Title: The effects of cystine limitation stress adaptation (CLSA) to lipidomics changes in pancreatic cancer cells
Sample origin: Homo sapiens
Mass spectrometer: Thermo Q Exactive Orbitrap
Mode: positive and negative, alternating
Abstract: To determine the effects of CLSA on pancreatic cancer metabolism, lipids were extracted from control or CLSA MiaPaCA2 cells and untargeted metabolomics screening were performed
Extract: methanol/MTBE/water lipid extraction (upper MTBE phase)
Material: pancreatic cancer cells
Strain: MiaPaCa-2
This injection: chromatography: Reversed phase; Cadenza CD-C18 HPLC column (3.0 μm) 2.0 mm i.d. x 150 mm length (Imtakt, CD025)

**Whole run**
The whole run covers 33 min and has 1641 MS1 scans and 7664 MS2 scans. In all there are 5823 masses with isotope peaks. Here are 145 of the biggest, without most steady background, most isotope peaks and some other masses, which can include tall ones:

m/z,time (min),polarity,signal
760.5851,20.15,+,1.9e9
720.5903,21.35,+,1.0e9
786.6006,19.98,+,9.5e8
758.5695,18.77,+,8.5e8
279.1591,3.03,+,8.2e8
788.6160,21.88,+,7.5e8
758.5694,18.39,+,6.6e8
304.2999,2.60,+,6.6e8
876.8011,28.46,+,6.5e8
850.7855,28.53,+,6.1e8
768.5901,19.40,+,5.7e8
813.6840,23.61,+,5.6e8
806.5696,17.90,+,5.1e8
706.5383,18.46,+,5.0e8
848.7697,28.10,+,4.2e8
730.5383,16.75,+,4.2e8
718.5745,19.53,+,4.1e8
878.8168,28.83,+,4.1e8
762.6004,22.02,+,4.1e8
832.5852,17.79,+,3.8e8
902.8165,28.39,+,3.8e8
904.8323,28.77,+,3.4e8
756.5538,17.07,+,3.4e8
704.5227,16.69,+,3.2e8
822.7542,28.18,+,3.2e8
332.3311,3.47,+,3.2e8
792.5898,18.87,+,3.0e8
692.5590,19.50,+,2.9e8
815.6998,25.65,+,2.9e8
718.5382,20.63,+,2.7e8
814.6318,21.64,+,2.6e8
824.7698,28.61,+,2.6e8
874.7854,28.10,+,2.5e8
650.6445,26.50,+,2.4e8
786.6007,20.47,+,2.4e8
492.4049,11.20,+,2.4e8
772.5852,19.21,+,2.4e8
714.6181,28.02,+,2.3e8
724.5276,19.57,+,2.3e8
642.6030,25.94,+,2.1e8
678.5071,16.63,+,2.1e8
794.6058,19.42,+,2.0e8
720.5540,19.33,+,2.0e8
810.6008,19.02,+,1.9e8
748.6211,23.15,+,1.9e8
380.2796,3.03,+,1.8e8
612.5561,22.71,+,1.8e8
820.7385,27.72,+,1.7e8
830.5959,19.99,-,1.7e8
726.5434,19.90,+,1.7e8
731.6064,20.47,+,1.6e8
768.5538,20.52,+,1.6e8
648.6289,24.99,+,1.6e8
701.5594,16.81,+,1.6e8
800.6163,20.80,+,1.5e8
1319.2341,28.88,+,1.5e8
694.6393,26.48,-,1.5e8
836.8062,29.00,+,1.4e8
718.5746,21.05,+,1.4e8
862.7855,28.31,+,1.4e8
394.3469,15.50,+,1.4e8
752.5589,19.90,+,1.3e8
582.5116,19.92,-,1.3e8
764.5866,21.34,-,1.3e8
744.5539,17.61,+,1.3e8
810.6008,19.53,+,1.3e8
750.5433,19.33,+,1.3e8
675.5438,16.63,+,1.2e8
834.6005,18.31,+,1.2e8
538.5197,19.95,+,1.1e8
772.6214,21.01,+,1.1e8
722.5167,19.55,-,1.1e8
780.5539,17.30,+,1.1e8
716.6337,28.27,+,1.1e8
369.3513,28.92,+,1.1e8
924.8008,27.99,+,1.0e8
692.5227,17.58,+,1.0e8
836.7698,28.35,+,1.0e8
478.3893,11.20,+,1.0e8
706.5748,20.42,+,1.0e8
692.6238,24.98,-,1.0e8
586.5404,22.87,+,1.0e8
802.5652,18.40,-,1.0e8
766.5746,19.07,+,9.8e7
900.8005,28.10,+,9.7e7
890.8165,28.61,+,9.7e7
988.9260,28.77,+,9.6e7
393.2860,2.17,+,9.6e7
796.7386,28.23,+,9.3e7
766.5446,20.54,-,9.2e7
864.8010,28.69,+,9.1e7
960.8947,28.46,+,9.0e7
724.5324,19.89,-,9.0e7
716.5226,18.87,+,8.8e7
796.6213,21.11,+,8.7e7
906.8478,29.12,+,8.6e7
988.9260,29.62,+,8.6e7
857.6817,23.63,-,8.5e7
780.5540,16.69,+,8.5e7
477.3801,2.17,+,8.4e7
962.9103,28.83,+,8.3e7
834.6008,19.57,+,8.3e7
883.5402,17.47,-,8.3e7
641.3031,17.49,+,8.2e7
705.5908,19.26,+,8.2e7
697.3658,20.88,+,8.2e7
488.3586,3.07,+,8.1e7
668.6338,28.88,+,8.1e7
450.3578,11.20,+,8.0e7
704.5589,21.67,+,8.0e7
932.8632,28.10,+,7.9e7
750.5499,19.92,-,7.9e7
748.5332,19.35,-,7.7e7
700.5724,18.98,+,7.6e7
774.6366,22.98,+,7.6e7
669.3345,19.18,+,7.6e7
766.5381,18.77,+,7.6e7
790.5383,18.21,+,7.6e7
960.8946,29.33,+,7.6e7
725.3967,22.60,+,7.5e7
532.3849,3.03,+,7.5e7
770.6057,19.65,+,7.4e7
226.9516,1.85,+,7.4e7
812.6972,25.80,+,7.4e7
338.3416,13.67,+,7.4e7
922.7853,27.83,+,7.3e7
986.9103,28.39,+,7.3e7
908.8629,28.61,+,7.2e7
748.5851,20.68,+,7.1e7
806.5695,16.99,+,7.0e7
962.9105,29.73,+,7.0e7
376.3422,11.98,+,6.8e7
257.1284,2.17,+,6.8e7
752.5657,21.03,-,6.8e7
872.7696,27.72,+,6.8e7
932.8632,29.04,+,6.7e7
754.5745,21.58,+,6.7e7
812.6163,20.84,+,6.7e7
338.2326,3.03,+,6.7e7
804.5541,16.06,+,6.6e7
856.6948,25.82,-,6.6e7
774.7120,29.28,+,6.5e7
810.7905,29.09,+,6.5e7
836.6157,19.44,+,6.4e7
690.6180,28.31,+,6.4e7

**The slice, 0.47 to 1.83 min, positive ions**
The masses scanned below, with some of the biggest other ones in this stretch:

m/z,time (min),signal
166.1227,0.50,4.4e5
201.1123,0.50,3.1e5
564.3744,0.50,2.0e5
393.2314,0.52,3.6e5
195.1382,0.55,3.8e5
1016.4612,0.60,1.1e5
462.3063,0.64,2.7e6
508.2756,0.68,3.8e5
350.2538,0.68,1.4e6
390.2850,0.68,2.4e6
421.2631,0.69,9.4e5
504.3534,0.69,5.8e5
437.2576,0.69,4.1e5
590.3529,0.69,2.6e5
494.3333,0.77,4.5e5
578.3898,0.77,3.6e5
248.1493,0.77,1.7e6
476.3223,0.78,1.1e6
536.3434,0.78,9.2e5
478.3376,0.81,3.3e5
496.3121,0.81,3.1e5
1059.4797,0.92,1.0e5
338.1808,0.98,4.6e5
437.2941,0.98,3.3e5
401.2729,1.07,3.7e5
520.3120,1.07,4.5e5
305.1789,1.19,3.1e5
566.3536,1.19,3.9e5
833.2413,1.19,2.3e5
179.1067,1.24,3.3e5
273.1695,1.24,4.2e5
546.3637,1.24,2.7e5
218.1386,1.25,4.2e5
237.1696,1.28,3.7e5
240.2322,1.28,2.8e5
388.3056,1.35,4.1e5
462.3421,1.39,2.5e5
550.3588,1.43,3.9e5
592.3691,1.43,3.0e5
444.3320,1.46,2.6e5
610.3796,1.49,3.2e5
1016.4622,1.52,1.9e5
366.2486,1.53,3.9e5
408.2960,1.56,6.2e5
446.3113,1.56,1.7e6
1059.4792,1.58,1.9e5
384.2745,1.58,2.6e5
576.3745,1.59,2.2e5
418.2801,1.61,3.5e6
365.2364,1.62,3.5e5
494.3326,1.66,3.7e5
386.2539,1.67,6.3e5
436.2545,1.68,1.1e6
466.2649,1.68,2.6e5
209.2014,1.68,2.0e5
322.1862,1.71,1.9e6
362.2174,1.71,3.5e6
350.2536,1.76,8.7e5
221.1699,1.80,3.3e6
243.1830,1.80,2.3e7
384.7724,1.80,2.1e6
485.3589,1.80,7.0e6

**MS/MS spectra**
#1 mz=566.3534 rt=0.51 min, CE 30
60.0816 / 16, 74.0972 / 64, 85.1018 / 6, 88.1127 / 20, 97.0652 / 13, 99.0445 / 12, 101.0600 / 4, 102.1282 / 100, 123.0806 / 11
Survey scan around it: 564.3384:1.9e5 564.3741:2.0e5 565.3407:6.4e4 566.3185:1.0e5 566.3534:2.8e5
Tentative formulas, best first: C27H52NO11+ 0.63. Assuming C27H52NO11+: assigned ions: 123.0806 C8H11O+, 101.0600 C5H9O2+, 99.0445 C5H7O2+, 97.0652 C6H9O+, 85.1018 C6H13+. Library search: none.

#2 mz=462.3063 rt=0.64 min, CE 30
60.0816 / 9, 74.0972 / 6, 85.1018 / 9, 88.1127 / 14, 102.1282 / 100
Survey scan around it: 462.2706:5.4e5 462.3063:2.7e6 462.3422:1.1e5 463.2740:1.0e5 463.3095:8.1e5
By mass alone: 102.1282 C6H16N+, 88.1127 C5H14N+, 85.1018 C6H13+, 74.0972 C4H12N+, 60.0816 C3H10N+. Tentative formulas, best first: C23H44NO8+ 0.90. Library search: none.

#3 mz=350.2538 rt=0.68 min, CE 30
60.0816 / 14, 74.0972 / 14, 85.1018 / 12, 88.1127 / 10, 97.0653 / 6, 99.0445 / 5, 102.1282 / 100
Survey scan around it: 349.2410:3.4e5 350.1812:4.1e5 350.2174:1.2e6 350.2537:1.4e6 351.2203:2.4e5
Ion formula probably C17H36NO6+. The spectrum may be mixed.
Fragment ions:
  99.0445 C5H7O2+
  97.0653 C6H9O+
  85.1018 C6H13+

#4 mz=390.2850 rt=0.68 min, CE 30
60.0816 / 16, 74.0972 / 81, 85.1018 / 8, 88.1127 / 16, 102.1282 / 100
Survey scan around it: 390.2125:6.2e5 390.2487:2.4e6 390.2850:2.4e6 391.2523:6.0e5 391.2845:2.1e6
By mass alone: 102.1282 C6H16N+, 88.1127 C5H14N+, 85.1018 C6H13+, 74.0972 C4H12N+, 60.0816 C3H10N+. Formula: undetermined. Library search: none. The spectrum may be mixed.

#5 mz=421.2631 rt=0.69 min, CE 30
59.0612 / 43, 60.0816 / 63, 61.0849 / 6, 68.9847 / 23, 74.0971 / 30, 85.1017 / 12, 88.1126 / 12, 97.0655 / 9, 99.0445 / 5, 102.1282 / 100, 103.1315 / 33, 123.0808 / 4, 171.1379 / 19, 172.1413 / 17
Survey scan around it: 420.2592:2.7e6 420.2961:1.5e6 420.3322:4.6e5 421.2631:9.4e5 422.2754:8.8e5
By mass alone: 102.1282 C6H16N+, 99.0445 C5H7O2+, 97.0655 C6H9O+, 88.1126 C5H14N+, 85.1017 C6H13+, 74.0971 C4H12N+, 60.0816 C3H10N+, 59.0612 C2H7N2+. Formula: undetermined. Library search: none.

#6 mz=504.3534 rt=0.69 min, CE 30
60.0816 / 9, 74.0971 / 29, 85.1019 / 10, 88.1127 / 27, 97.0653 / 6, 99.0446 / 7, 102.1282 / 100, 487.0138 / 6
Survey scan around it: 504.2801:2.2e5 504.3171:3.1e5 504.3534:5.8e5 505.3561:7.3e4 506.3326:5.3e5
Tentative formulas, best first: C26H50NO8+ 0.87. Assuming C26H50NO8+: assigned product ions: 102.1282 C6H16N+, 99.0446 C5H7O2+, 97.0653 C6H9O+, 88.1127 C5H14N+, 85.1019 C6H13+, 74.0971 C4H12N+, 60.0816 C3H10N+. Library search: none.

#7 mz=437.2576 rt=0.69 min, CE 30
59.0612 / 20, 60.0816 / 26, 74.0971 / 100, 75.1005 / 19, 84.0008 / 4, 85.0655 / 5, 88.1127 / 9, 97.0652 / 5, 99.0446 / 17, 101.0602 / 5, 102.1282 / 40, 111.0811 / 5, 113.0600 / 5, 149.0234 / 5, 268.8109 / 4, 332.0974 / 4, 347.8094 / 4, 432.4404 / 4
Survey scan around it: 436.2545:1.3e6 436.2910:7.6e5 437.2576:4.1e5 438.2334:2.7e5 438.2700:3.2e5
By mass alone: 113.0600 C6H9O2+, 102.1282 C6H16N+, 99.0446 C5H7O2+, 88.1127 C5H14N+, 74.0971 C4H12N+, 60.0816 C3H10N+, 59.0612 C2H7N2+. Formula: undetermined. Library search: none.

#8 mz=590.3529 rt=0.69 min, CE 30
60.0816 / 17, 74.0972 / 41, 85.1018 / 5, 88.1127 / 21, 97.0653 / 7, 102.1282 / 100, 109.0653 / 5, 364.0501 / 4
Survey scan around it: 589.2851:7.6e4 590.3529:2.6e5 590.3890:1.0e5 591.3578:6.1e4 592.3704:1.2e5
Tentative formulas, best first: C29H52NO11+ 0.80. Assuming C29H52NO11+: fragments: 109.0653 C7H9O+, 97.0653 C6H9O+, 85.1018 C6H13+. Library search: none.

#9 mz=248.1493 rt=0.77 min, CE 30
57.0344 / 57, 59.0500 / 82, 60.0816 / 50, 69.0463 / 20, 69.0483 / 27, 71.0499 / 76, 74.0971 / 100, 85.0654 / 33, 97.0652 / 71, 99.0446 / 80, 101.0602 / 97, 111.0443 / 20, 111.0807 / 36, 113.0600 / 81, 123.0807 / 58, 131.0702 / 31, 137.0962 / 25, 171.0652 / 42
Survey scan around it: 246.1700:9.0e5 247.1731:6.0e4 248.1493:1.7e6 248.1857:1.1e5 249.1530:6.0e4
Ion formula probably C11H22NO5+.
Fragment ions:
  171.0652 C8H11O4+
  137.0962 C9H13O+
  131.0702 C6H11O3+ (loss of C5H11NO2)
  123.0807 C8H11O+
  113.0600 C6H9O2+ (loss of C5H13NO3)
  111.0807 C7H11O+ (loss of C4H11NO4)
  111.0443 C6H7O2+
  101.0602 C5H9O2+ (loss of C6H13NO3)
  99.0446 C5H7O2+ (loss of C6H15NO3)
  97.0652 C6H9O+ (loss of C5H13NO4)
  85.0654 C5H9O+ (loss of C6H13NO4)
  71.0499 C4H7O+ (loss of C7H15NO4)
  59.0500 C3H7O+ (loss of C8H15NO4)
  57.0344 C3H5O+ (loss of C8H17NO4)

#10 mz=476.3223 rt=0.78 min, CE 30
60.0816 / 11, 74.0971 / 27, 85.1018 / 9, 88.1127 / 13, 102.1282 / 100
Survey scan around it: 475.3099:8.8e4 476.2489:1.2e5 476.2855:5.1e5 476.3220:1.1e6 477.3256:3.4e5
By mass alone: 102.1282 C6H16N+, 88.1127 C5H14N+, 85.1018 C6H13+, 74.0971 C4H12N+, 60.0816 C3H10N+. Tentative formulas, best first: C24H46NO8+ 0.90. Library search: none.

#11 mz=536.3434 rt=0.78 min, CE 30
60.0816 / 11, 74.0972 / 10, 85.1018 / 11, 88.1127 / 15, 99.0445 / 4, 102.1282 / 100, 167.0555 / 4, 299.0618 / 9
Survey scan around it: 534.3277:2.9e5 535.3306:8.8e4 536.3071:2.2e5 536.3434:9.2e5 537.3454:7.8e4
Tentative formulas, best first: C26H50NO10+ 0.86. Assuming C26H50NO10+: peaks explained: 167.0555 C5H11O6+, 99.0445 C5H7O2+, 85.1018 C6H13+. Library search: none.

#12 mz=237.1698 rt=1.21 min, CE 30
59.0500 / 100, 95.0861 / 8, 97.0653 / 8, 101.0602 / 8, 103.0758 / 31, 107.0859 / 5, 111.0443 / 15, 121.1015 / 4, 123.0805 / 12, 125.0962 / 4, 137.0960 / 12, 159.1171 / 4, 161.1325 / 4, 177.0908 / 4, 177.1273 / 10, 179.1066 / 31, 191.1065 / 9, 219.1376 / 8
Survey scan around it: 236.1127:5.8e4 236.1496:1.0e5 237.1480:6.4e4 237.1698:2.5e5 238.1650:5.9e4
Ion C11H25O5+, likely [M+H]+ of C11H24O5; structure open.
Fragment ions:
  137.0960 C9H13O+
  125.0962 C8H13O+
  123.0805 C8H11O+
  121.1015 C9H13+
  111.0443 C6H7O2+
  107.0859 C8H11+
  103.0758 C5H11O2+ (loss of C6H14O3)
  101.0602 C5H9O2+
  97.0653 C6H9O+
  95.0861 C7H11+
  59.0500 C3H7O+ (loss of C8H18O4)

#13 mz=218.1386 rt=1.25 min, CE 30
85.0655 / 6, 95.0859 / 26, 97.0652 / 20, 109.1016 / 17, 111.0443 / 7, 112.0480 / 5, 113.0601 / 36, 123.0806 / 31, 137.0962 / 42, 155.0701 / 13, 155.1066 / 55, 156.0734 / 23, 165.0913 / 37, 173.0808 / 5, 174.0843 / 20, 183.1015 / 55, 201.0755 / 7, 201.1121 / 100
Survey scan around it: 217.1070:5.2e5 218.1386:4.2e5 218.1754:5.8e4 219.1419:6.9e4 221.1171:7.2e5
The ion is C10H20NO4+.
Fragment ions:
  201.1121 C10H17O4+ (loss of NH3)
  183.1015 C10H15O3+ (loss of H2O + NH3)
  173.0808 C8H13O4+ (loss of C2H7N)
  165.0913 C10H13O2+ (loss of 2 H2O + NH3)
  155.1066 C9H15O2+ (loss of CH5NO2)
  155.0701 C8H11O3+
  137.0962 C9H13O+
  123.0806 C8H11O+
  113.0601 C6H9O2+ (loss of C4H11NO2)
  111.0443 C6H7O2+
  109.1016 C8H13+ (loss of C2H7NO4)
  97.0652 C6H9O+ (loss of C4H11NO3)
  95.0859 C7H11+ (loss of C3H9NO4)
  85.0655 C5H9O+ (loss of C5H11NO3)

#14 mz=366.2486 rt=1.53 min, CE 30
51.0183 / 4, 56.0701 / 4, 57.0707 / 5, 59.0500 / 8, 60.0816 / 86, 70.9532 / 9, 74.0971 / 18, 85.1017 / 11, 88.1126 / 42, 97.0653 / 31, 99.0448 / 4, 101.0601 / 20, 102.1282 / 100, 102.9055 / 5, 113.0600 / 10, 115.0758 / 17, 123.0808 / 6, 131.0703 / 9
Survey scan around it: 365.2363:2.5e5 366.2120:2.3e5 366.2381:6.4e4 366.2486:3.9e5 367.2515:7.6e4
Ion formula probably C17H36NO7+.
Fragment ions:
  131.0703 C6H11O3+
  123.0808 C8H11O+
  115.0758 C6H11O2+
  113.0600 C6H9O2+
  101.0601 C5H9O2+
  99.0448 C5H7O2+
  97.0653 C6H9O+
  85.1017 C6H13+
  59.0500 C3H7O+
  57.0707 C4H9+

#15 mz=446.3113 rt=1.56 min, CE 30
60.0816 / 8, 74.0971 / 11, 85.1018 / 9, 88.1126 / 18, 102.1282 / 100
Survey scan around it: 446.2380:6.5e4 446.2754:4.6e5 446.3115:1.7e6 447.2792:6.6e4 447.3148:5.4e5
Precursor ion composition C23H44NO7+; no structure assigned.
Fragment ions:
  102.1282 C6H16N+
  88.1126 C5H14N+
  85.1018 C6H13+
  74.0971 C4H12N+
  60.0816 C3H10N+

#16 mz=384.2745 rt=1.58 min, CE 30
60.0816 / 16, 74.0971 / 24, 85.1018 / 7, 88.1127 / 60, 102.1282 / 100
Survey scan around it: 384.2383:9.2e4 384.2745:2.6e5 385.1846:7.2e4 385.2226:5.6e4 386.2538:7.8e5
Ion formula probably C21H38NO5+.
Fragment ions:
  102.1282 C6H16N+
  88.1127 C5H14N+
  85.1018 C6H13+
  74.0971 C4H12N+
  60.0816 C3H10N+

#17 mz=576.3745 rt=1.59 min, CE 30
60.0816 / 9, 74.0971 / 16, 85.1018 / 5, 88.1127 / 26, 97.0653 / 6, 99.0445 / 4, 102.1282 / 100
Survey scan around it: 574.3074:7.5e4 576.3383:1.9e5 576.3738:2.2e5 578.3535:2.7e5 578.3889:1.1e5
Tentative formulas, best first: C29H54NO10+ 0.81. Assuming C29H54NO10+: assigned product ions: 99.0445 C5H7O2+, 97.0653 C6H9O+, 85.1018 C6H13+. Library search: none.

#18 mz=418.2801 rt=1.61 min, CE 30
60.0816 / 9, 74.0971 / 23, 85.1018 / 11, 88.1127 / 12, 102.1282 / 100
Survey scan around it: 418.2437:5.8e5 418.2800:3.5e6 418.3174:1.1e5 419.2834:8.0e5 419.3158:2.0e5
Ion formula probably C21H40NO7+. The call may need more than this one scan.
Fragment ions:
  85.1018 C6H13+

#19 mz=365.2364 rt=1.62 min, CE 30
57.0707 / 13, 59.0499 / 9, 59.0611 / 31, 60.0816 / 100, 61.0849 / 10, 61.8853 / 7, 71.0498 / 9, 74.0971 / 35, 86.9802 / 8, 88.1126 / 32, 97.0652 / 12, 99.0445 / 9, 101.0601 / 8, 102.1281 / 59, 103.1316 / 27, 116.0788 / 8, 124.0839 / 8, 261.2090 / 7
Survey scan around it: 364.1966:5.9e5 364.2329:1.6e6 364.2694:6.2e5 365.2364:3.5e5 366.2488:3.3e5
By mass alone: 102.1281 C6H16N+, 101.0601 C5H9O2+, 99.0445 C5H7O2+, 97.0652 C6H9O+, 88.1126 C5H14N+, 74.0971 C4H12N+, 71.0498 C4H7O+, 60.0816 C3H10N+, 59.0611 C2H7N2+, 59.0499 C3H7O+, 57.0707 C4H9+. Formula: undetermined. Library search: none.

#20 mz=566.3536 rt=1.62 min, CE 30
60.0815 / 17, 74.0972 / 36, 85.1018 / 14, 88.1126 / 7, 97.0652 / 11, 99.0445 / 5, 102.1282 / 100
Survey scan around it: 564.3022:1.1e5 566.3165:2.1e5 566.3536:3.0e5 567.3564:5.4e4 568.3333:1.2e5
Tentative formulas, best first: C27H52NO11+ 0.78. Assuming C27H52NO11+: fragments: 99.0445 C5H7O2+, 97.0652 C6H9O+, 85.1018 C6H13+. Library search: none.

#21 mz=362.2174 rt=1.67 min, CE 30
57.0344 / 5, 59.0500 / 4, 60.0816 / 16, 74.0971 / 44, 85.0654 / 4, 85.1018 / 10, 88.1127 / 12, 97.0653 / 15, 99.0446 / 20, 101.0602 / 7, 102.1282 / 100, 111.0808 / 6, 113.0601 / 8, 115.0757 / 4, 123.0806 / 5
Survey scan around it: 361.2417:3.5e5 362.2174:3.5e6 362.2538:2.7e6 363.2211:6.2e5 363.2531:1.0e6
Ion formula probably C17H32NO7+.
Fragment ions:
  123.0806 C8H11O+
  115.0757 C6H11O2+
  113.0601 C6H9O2+
  111.0808 C7H11O+
  101.0602 C5H9O2+
  99.0446 C5H7O2+
  97.0653 C6H9O+
  85.1018 C6H13+
  85.0654 C5H9O+
  59.0500 C3H7O+
  57.0344 C3H5O+

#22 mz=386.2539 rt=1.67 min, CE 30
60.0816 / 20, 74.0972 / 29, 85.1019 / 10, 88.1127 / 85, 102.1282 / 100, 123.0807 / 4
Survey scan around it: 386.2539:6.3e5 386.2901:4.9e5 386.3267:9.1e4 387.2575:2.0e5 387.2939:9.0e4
Ion formula probably C20H36NO6+. The spectrum may be mixed.
Fragment ions:
  123.0807 C8H11O+
  102.1282 C6H16N+
  88.1127 C5H14N+
  85.1019 C6H13+
  74.0972 C4H12N+
  60.0816 C3H10N+

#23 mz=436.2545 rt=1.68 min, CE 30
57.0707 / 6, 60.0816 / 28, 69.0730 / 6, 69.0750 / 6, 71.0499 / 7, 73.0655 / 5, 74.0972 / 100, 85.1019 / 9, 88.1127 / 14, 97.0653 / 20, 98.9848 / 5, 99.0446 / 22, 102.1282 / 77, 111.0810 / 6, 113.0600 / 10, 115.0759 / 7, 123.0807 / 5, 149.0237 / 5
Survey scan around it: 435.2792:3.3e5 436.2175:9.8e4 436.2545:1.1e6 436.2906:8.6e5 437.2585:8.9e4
Ion formula probably C20H38NO9+. The call may need more than this one scan.
Fragment ions:
  149.0237 C8H5O3+
  123.0807 C8H11O+
  115.0759 C6H11O2+
  113.0600 C6H9O2+
  111.0810 C7H11O+
  99.0446 C5H7O2+
  97.0653 C6H9O+
  85.1019 C6H13+
  73.0655 C4H9O+
  71.0499 C4H7O+
  57.0707 C4H9+

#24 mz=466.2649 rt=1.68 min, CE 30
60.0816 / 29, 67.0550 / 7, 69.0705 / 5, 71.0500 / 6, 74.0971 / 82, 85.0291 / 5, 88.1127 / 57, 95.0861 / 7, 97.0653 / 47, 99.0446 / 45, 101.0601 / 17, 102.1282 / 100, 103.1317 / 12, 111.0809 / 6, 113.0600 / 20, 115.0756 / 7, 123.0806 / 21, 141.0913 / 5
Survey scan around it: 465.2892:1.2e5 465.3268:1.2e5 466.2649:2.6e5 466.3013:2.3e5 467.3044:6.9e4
Tentative formulas, best first: C21H40NO10+ 0.87. Assuming C21H40NO10+: fragments: 141.0913 C8H13O2+, 123.0806 C8H11O+, 115.0756 C6H11O2+, 113.0600 C6H9O2+, 111.0809 C7H11O+, 101.0601 C5H9O2+, 99.0446 C5H7O2+, 97.0653 C6H9O+, 95.0861 C7H11+, 85.0291 C4H5O2+, 71.0500 C4H7O+, 69.0705 C5H9+, 67.0550 C5H7+. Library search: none. The spectrum may be mixed.

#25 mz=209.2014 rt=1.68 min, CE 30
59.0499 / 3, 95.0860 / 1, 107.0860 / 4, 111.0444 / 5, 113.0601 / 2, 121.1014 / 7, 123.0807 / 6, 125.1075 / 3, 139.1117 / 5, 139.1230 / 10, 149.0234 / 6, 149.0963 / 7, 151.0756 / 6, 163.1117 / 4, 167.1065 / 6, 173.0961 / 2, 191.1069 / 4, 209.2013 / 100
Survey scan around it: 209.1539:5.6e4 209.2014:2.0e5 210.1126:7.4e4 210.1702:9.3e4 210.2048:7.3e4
By mass alone: 139.1230 C8H15N2+, 125.1075 C7H13N2+, 121.1014 C9H13+, 107.0860 C8H11+, 95.0860 C7H11+. Formula: undetermined. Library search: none.

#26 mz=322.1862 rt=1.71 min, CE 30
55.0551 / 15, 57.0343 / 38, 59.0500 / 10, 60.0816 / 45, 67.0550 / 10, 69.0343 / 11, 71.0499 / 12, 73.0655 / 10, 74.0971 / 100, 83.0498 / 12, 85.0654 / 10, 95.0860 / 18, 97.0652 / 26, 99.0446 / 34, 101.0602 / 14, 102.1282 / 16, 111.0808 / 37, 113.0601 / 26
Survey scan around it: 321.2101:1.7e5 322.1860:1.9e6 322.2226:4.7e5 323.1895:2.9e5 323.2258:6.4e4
Ion formula probably C14H28NO7+.
Fragment ions:
  113.0601 C6H9O2+
  111.0808 C7H11O+
  101.0602 C5H9O2+
  99.0446 C5H7O2+
  97.0652 C6H9O+
  95.0860 C7H11+
  85.0654 C5H9O+
  83.0498 C5H7O+
  73.0655 C4H9O+
  71.0499 C4H7O+
  69.0343 C4H5O+
  67.0550 C5H7+
  59.0500 C3H7O+
  57.0343 C3H5O+
  55.0551 C4H7+

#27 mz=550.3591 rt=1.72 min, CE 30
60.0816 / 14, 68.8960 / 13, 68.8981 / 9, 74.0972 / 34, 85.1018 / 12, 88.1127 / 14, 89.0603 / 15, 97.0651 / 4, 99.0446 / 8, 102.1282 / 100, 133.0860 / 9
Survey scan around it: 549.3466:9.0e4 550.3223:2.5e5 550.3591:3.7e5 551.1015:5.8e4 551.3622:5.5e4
Tentative formulas, best first: C27H52NO10+ 0.75. Assuming C27H52NO10+: assigned product ions: 133.0860 C6H13O3+, 99.0446 C5H7O2+, 97.0651 C6H9O+, 89.0603 C4H9O2+, 85.1018 C6H13+. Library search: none.

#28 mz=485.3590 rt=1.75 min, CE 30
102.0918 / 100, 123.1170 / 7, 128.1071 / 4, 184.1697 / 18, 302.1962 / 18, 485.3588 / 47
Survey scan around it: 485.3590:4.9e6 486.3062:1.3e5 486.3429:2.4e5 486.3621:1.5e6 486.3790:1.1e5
Likely CC1(C)CC(OC(=O)CCC(=O)OC2CC(C)(C)N(CCO)C(C)(C)C2)CC(C)(C)N1CCO (C26H48N2O6, [M+H]+). Class: Piperidines.
Fragment ions:
  485.3588 precursor
  302.1962 C15H28NO5+ (loss of C11H21NO)
  184.1697 C11H22NO+
  128.1071 C7H14NO+
  123.1170 C9H15+
  102.0918 C5H12NO+
Chance of each structure for C26H48N2O6 [M+H]+:
  CC1(C)CC(OC(=O)CCC(=O)OC2CC(C)(C)N(CCO)C(C)(C)C2)CC(C)(C)N1CCO (0.72)
  CCON1C(C)(C)CC(OC(=O)CCC(=O)OC2CC(C)(C)N(OCC)C(C)(C)C2)CC1(C)C (0.04)
  something else (0.24)

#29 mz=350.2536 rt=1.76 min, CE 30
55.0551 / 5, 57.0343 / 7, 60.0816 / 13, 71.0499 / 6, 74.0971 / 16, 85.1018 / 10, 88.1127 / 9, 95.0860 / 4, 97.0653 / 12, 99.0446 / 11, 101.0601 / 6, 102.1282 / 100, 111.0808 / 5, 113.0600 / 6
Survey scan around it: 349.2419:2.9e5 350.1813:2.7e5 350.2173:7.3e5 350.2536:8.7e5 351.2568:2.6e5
Ion formula probably C17H36NO6+. The spectrum may be mixed.
Fragment ions:
  113.0600 C6H9O2+
  111.0808 C7H11O+
  101.0601 C5H9O2+
  99.0446 C5H7O2+
  97.0653 C6H9O+
  95.0860 C7H11+
  85.1018 C6H13+
  71.0499 C4H7O+
  57.0343 C3H5O+
  55.0551 C4H7+

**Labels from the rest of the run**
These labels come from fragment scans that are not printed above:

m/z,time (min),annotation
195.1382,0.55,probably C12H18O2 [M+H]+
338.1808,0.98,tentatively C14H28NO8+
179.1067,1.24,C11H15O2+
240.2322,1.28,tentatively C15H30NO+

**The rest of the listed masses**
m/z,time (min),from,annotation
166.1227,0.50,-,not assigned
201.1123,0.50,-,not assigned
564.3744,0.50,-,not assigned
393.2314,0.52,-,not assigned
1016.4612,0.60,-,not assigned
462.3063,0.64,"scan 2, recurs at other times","not assigned (perhaps background, or a peak's tail)"
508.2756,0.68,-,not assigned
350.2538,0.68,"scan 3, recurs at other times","tentatively C17H36NO6+ (the spectrum may be mixed) (perhaps background, or a peak's tail)"
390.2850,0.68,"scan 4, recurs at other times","not assigned (perhaps background, or a peak's tail)"
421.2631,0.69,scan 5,not assigned
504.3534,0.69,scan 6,not assigned
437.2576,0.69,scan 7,not assigned
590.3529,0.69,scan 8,not assigned
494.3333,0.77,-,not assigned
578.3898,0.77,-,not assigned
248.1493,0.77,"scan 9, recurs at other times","tentatively C11H22NO5+ (perhaps background, or a peak's tail)"
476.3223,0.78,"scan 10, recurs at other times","not assigned (perhaps background, or a peak's tail)"
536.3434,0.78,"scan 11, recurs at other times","not assigned (perhaps background, or a peak's tail)"
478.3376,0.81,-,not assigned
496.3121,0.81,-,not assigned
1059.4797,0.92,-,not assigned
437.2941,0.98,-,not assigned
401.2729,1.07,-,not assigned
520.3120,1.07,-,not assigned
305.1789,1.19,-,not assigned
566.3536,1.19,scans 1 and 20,not assigned
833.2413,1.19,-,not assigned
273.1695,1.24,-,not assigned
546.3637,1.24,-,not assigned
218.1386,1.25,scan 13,C10H20NO4+
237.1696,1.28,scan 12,probably C11H24O5 [M+H]+
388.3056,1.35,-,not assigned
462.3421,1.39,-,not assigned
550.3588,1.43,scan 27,not assigned
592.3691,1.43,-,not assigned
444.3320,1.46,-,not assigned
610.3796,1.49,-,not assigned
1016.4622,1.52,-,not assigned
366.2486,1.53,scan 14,tentatively C17H36NO7+
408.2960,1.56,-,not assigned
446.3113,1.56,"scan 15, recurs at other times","C23H44NO7+ (perhaps background, or a peak's tail)"
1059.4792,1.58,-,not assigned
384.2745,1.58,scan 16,tentatively C21H38NO5+
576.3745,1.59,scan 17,not assigned
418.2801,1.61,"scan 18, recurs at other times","tentatively C21H40NO7+ (perhaps background, or a peak's tail)"
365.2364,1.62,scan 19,not assigned
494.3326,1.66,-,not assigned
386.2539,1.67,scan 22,tentatively C20H36NO6+ (the spectrum may be mixed)
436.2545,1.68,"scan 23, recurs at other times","tentatively C20H38NO9+ (perhaps background, or a peak's tail)"
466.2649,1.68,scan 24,not assigned
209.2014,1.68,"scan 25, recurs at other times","not assigned (perhaps background, or a peak's tail)"
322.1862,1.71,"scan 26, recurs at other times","tentatively C14H28NO7+ (perhaps background, or a peak's tail)"
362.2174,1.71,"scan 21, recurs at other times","tentatively C17H32NO7+ (perhaps background, or a peak's tail)"
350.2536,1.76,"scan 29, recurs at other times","tentatively C17H36NO6+ (the spectrum may be mixed) (perhaps background, or a peak's tail)"
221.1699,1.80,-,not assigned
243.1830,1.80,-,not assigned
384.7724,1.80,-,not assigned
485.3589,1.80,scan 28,"likely CC1(C)CC(OC(=O)CCC(=O)OC2CC(C)(C)N(CCO)C(C)(C)C2)CC(C)(C)N1CCO, C26H48N2O6 [M+H]+, usually a lab contaminant"